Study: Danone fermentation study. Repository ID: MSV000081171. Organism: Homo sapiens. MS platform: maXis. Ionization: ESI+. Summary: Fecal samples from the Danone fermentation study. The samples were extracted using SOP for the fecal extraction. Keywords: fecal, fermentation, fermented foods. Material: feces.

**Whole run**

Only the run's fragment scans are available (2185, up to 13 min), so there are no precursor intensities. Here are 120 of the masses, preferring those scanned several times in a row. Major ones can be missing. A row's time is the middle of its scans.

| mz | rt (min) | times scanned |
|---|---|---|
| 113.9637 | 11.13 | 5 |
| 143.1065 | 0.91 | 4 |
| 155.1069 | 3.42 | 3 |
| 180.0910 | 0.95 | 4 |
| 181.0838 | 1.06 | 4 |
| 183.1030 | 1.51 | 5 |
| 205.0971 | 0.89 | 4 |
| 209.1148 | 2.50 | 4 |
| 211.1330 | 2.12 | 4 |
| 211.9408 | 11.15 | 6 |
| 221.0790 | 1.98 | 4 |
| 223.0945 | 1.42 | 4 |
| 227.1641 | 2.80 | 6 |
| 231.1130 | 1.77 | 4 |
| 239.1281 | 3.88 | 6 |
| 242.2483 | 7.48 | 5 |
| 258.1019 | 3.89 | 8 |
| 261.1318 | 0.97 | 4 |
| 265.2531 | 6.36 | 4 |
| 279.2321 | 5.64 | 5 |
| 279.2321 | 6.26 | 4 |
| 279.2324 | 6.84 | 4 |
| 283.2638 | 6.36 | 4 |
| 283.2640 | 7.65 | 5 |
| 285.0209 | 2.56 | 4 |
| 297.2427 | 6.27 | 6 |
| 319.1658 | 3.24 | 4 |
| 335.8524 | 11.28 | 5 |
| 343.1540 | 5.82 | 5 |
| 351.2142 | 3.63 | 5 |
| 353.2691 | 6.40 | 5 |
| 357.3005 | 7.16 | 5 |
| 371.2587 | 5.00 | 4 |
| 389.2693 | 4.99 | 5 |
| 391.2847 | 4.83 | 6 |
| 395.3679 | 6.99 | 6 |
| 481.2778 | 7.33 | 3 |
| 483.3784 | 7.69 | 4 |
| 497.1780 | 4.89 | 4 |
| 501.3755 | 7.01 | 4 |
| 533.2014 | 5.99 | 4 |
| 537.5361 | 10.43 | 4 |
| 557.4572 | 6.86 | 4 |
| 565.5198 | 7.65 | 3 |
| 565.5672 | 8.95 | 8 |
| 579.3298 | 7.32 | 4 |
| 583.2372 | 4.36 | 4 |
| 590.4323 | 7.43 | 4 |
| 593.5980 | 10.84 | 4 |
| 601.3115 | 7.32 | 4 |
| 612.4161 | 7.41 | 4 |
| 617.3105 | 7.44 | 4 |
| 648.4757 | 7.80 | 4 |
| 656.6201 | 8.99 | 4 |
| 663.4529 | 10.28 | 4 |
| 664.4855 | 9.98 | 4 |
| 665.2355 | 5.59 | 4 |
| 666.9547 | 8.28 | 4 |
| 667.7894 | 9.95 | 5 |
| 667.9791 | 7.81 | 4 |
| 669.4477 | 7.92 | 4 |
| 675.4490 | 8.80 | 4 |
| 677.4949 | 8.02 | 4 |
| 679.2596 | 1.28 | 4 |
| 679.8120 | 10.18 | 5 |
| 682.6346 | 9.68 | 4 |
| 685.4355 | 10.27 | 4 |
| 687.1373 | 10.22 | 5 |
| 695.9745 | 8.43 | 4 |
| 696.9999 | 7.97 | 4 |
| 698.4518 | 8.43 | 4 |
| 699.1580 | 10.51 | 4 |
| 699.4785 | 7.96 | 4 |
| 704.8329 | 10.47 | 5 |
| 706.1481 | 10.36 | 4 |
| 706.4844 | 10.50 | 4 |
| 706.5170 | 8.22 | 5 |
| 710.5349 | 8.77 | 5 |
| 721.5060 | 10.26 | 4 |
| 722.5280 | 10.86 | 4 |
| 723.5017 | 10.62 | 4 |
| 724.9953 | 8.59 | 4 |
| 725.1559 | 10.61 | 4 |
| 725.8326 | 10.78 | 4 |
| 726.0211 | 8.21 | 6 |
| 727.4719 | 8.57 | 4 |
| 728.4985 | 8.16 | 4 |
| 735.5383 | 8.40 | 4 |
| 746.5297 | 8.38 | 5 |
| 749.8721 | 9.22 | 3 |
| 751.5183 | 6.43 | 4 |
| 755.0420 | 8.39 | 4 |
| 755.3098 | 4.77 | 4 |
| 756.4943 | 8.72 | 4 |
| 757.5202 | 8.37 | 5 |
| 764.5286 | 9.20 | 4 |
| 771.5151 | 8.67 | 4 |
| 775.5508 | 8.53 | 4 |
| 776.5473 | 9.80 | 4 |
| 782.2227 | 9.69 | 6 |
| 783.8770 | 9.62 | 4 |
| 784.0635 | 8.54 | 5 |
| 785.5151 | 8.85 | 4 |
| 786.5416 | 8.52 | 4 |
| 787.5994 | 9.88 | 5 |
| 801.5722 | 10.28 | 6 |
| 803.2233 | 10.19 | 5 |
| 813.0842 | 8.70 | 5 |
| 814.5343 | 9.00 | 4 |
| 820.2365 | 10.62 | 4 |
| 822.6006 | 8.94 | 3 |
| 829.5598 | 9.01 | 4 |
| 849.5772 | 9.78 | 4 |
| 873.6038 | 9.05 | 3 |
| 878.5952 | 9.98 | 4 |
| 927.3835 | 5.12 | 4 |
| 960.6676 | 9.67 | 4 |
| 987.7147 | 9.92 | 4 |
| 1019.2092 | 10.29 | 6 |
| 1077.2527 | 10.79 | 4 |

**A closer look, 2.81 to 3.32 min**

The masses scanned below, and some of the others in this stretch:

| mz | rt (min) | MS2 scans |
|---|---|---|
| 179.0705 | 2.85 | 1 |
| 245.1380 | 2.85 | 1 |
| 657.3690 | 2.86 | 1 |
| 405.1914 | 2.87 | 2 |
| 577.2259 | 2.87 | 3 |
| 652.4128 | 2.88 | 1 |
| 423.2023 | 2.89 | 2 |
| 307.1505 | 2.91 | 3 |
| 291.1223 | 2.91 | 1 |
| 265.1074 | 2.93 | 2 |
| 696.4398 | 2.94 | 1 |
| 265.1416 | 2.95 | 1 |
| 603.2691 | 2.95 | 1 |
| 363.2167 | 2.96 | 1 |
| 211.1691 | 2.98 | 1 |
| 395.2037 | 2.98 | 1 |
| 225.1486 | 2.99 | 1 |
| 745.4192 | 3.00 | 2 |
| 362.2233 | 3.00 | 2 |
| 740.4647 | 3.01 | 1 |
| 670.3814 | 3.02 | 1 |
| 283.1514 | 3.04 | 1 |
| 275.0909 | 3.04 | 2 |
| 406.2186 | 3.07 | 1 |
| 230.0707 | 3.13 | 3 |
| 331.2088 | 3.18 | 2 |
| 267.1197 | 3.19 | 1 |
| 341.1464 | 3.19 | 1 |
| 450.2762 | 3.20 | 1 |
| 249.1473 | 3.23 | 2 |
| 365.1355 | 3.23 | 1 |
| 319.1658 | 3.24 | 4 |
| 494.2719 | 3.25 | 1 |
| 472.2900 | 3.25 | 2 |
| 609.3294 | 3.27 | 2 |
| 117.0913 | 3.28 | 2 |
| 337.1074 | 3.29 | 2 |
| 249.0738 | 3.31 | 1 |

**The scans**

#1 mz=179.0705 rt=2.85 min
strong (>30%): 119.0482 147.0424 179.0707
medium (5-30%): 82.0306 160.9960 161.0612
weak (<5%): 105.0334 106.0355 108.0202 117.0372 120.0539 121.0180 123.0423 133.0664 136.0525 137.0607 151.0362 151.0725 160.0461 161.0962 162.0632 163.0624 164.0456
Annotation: Ion formula C10H11O3+; adduct and structure open.

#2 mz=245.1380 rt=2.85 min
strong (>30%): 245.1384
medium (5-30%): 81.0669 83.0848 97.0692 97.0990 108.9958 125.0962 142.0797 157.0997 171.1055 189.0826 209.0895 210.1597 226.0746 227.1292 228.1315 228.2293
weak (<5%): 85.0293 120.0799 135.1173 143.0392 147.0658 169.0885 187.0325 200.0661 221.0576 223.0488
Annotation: Neutral losses: C6H10O5 to 83.0848. Fragments with one fitting formula: 135.1173 C10H15+, 125.0962 C8H13O+.

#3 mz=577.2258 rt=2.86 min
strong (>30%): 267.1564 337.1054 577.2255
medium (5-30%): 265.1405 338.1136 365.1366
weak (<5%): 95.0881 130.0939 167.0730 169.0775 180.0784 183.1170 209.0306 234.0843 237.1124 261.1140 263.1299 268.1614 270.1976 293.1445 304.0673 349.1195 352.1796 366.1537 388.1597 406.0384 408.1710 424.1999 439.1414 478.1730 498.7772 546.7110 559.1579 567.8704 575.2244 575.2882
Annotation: Ion formula probably C27H38NaO12+. This scan alone may not settle the call.
Peak assignments:
577.2255 = precursor
365.1366 = C20H22NaO5+
337.1054 = C18H18NaO5+
267.1564 = C13H24NaO4+
265.1405 = C13H22NaO4+
237.1124 = C13H17O4+
183.1170 = C14H15+
180.0784 = C10H12O3+•

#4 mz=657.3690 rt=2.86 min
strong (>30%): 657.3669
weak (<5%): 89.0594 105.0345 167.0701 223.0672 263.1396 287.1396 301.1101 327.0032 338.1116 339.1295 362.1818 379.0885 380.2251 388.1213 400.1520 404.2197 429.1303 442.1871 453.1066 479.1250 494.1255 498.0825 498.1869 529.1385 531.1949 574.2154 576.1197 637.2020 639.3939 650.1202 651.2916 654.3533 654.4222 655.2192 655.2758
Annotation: Ion formula probably C28H58NaO15+. This ion alone may not settle the call.

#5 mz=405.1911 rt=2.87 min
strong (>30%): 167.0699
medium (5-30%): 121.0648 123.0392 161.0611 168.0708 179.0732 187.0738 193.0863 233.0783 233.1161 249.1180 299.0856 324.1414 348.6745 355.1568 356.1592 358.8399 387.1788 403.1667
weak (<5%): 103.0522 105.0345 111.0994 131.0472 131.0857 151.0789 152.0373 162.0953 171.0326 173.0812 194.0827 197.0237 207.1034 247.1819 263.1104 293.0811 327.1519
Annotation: Likely formula C22H28O7 ([M+H]+, ion C22H29O7+).
Peak assignments:
387.1788 = C22H27O6+ loss of H2O
193.0863 = C11H13O3+
173.0812 = C8H13O4+
167.0699 = C9H11O3+
131.0857 = C10H11+
121.0648 = C8H9O+
Candidates for C22H28O7 [M+H]+, with the chance of each:
0.10 COc1cc(CCC(=O)CC(O)CCc2cc(OC)c(O)c(OC)c2)ccc1O
0.90 not listed

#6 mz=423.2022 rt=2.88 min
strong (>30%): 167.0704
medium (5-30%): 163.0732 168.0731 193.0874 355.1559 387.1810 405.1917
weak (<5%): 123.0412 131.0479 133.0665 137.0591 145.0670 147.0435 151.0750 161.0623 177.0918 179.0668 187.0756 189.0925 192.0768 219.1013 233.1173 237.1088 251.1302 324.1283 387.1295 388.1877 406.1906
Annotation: Likely formula C22H30O8 ([M+H]+, ion C22H31O8+). This scan alone may not settle the call.
Peak assignments:
405.1917 = C22H29O7+ loss of H2O
387.1810 = C22H27O6+ loss of 2 H2O
177.0918 = C11H13O2+
167.0704 = C9H11O3+
Candidates for C22H30O8 [M+H]+, with the chance of each:
0.30 5,5'-Dimethoxysecoisolariciresinol, COc1cc(CC(CO)C(CO)Cc2cc(OC)c(O)c(OC)c2)cc(OC)c1O
0.03 COc1cc(O)c(C(O)C(C)C(CO)Cc2cc(O)c(OC)c(OC)c2)cc1OC (in silico)
0.67 not listed

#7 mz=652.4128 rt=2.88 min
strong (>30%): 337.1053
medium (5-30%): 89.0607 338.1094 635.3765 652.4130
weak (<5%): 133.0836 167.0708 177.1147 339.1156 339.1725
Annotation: Ion formula probably C28H62NO15+.

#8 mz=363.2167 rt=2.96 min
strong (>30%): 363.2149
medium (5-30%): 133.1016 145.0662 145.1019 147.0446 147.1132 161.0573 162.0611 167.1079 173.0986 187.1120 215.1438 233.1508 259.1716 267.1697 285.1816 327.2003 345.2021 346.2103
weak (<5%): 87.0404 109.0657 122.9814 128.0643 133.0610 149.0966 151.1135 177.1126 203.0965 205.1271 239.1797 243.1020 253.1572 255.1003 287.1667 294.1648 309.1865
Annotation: Likely formula C21H30O5 ([M+H]+, ion C21H31O5+).

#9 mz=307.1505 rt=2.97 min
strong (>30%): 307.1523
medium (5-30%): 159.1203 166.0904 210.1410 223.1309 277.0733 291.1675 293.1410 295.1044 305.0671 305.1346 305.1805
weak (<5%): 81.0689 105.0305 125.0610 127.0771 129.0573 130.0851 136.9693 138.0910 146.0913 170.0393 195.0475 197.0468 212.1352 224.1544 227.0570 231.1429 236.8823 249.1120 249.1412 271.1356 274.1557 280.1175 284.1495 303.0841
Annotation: Ion formula probably C15H24NaO5+. This scan alone may not settle the call.

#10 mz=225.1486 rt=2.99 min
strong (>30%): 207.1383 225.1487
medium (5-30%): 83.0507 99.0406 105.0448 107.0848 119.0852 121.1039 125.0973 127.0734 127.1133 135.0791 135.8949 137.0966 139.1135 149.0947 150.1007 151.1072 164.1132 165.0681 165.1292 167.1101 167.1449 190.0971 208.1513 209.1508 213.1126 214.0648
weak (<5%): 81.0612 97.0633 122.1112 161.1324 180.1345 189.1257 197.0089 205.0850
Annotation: Ion formula C13H21O3+; adduct and structure open.
Peak assignments:
225.1487 = precursor
207.1383 = C13H19O2+ loss of H2O
161.1324 = C12H17+ loss of CH2O2 + H2O
137.0966 = C9H13O+ loss of C4H8O2
119.0852 = C9H11+
107.0848 = C8H11+
Candidates for C13H20O3 [M+H]+, with the chance of each:
0.14 Annuionone A, CC(=O)CCC1C2(C)COC1(C)CC(=O)C2
0.04 5,8-dioxadispiro[5.0.57.36]pentadecan-13-one, O=C1CCC2(CCCCO2)C12CCCCO2
0.82 not listed

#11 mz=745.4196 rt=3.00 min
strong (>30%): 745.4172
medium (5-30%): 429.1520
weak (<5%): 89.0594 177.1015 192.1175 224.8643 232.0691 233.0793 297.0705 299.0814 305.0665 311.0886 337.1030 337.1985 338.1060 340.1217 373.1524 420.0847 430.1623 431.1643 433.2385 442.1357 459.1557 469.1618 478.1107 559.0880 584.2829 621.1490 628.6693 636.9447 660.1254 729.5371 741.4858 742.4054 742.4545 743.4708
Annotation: Ion formula probably C32H66NaO17+. This ion alone may not settle the call.

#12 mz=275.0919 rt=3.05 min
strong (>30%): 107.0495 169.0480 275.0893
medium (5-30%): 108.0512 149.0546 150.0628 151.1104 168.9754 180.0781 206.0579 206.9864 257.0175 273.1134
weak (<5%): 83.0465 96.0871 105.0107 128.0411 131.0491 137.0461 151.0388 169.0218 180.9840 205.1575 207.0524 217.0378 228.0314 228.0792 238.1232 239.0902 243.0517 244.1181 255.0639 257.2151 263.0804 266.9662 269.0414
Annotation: [M+H]+ of C15H14O5; best candidate, uncertain: phloretin, O=C(CCc1ccc(O)cc1)c1c(O)cc(O)cc1O.
Peak assignments:
275.0893 = precursor
107.0495 = C7H7O+
Candidates for C15H14O5 [M+H]+, with the chance of each:
0.56 phloretin, O=C(CCc1ccc(O)cc1)c1c(O)cc(O)cc1O
0.44 not listed

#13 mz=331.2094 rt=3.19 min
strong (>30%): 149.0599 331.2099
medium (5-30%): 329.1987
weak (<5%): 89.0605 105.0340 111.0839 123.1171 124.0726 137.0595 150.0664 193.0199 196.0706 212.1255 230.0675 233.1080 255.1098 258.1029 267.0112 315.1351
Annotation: Not annotated.

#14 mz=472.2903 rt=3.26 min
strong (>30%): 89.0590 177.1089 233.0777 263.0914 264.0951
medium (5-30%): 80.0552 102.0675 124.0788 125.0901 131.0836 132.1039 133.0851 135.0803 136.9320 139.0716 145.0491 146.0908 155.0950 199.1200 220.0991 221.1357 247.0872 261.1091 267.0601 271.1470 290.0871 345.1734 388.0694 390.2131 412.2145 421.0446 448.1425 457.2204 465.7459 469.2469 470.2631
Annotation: Ion formula probably C24H42NO8+. This scan alone may not settle the call. Some main peaks are unassigned, so the spectrum may be mixed.

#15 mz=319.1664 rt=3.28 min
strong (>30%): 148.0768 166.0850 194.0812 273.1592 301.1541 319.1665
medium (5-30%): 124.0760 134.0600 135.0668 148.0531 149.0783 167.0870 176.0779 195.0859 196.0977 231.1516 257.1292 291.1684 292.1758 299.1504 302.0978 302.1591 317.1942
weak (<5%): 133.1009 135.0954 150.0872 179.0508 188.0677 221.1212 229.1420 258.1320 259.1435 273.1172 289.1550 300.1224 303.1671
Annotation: Likely formula C17H22N2O4 ([M+H]+, ion C17H23N2O4+). This scan alone may not settle the call.
Peak assignments:
319.1665 = precursor
301.1541 = C17H21N2O3+ loss of H2O
289.1550 = C16H21N2O3+ loss of CH2O
273.1592 = C16H21N2O2+ loss of CH2O2
259.1435 = C15H19N2O2+ loss of C2H4O2
257.1292 = C15H17N2O2+ loss of C2H6O2
196.0977 = C10H14NO3+
194.0812 = C10H12NO3+
135.0668 = C8H9NO+•
134.0600 = C8H8NO+
124.0760 = C7H10NO+

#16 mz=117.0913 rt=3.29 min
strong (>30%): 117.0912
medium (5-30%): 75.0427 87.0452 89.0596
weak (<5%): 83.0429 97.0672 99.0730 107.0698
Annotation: Likely formula C6H12O2 ([M+H]+, ion C6H13O2+). This scan alone may not settle the call.
Peak assignments:
117.0912 = precursor
89.0596 = C4H9O2+ loss of C2H4
Candidates for C6H12O2 [M+H]+, with the chance of each:
0.21 hexanoate, CCCCCC(=O)O
0.10 2-Methylvaleric Acid, CCCC(C)C(=O)O
0.10 ethyl butanoate, CCCC(=O)OCC
0.08 Methyl pentanoate, CCCCC(=O)OC
0.06 2-ethylbutyric acid, CCC(CC)C(=O)O
0.45 not listed

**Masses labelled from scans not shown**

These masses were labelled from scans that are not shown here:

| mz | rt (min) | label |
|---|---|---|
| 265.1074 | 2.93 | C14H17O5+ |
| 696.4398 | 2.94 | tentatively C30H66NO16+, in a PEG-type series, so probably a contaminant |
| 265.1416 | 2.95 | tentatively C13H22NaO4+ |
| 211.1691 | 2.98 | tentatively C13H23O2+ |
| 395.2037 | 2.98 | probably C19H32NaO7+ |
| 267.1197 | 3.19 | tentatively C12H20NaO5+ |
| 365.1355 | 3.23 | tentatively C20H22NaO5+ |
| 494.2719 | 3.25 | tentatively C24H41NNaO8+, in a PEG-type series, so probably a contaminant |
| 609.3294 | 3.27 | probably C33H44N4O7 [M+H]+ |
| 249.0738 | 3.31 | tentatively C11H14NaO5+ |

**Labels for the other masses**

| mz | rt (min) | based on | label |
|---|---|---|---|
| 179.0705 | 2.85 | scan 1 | probably C10H11O3+ |
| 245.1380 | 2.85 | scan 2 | unlabelled |
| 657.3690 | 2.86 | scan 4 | tentatively C28H58NaO15+, in a PEG-type series, so probably a contaminant |
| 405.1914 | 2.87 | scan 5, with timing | probably [M+H-H2O]+ of the molecule that gives 423.2023 (C22H30O8) |
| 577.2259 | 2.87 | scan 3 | tentatively C27H38NaO12+ |
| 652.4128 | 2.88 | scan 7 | tentatively C28H62NO15+, in a PEG-type series, so probably a contaminant |
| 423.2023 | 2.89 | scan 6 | probably C22H30O8 [M+H]+ |
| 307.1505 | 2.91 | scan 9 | tentatively C15H24NaO5+ |
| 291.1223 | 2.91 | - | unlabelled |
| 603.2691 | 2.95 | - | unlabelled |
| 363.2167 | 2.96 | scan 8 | probably C21H30O5 [M+H]+ |
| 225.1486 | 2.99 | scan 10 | C13H21O3+ |
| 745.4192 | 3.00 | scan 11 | tentatively C32H66NaO17+, in a PEG-type series, so probably a contaminant |
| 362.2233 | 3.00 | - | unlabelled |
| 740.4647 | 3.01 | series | probably a PEG-type polymer or detergent, in a series with steps of C2H4O |
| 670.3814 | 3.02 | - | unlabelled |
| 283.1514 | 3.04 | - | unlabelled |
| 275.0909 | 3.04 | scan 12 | tentatively phloretin, C15H14O5 [M+H]+ |
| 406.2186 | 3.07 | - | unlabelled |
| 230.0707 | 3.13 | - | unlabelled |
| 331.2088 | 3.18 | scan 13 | unlabelled |
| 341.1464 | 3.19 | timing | probably [M+Na]+ of the molecule that gives 319.1658 (C17H22N2O4) |
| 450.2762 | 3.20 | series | probably a PEG-type polymer or detergent, in a series with steps of C2H4O |
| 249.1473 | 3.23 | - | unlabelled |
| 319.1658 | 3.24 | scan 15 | probably C17H22N2O4 [M+H]+ |
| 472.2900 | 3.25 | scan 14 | tentatively C24H42NO8+ (the spectrum may be mixed), in a PEG-type series, so probably a contaminant |
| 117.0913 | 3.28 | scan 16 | probably C6H12O2 [M+H]+ |
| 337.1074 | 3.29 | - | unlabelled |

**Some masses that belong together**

- At 2.89 min, 2 masses probably come from one molecule, C22H30O8: 423.2023 [M+H]+ and 405.1914 [M+H-H2O]+.
- At 3.24 min, 2 masses probably come from one molecule, C17H22N2O4: 319.1658 [M+H]+ and 341.1464 [M+Na]+.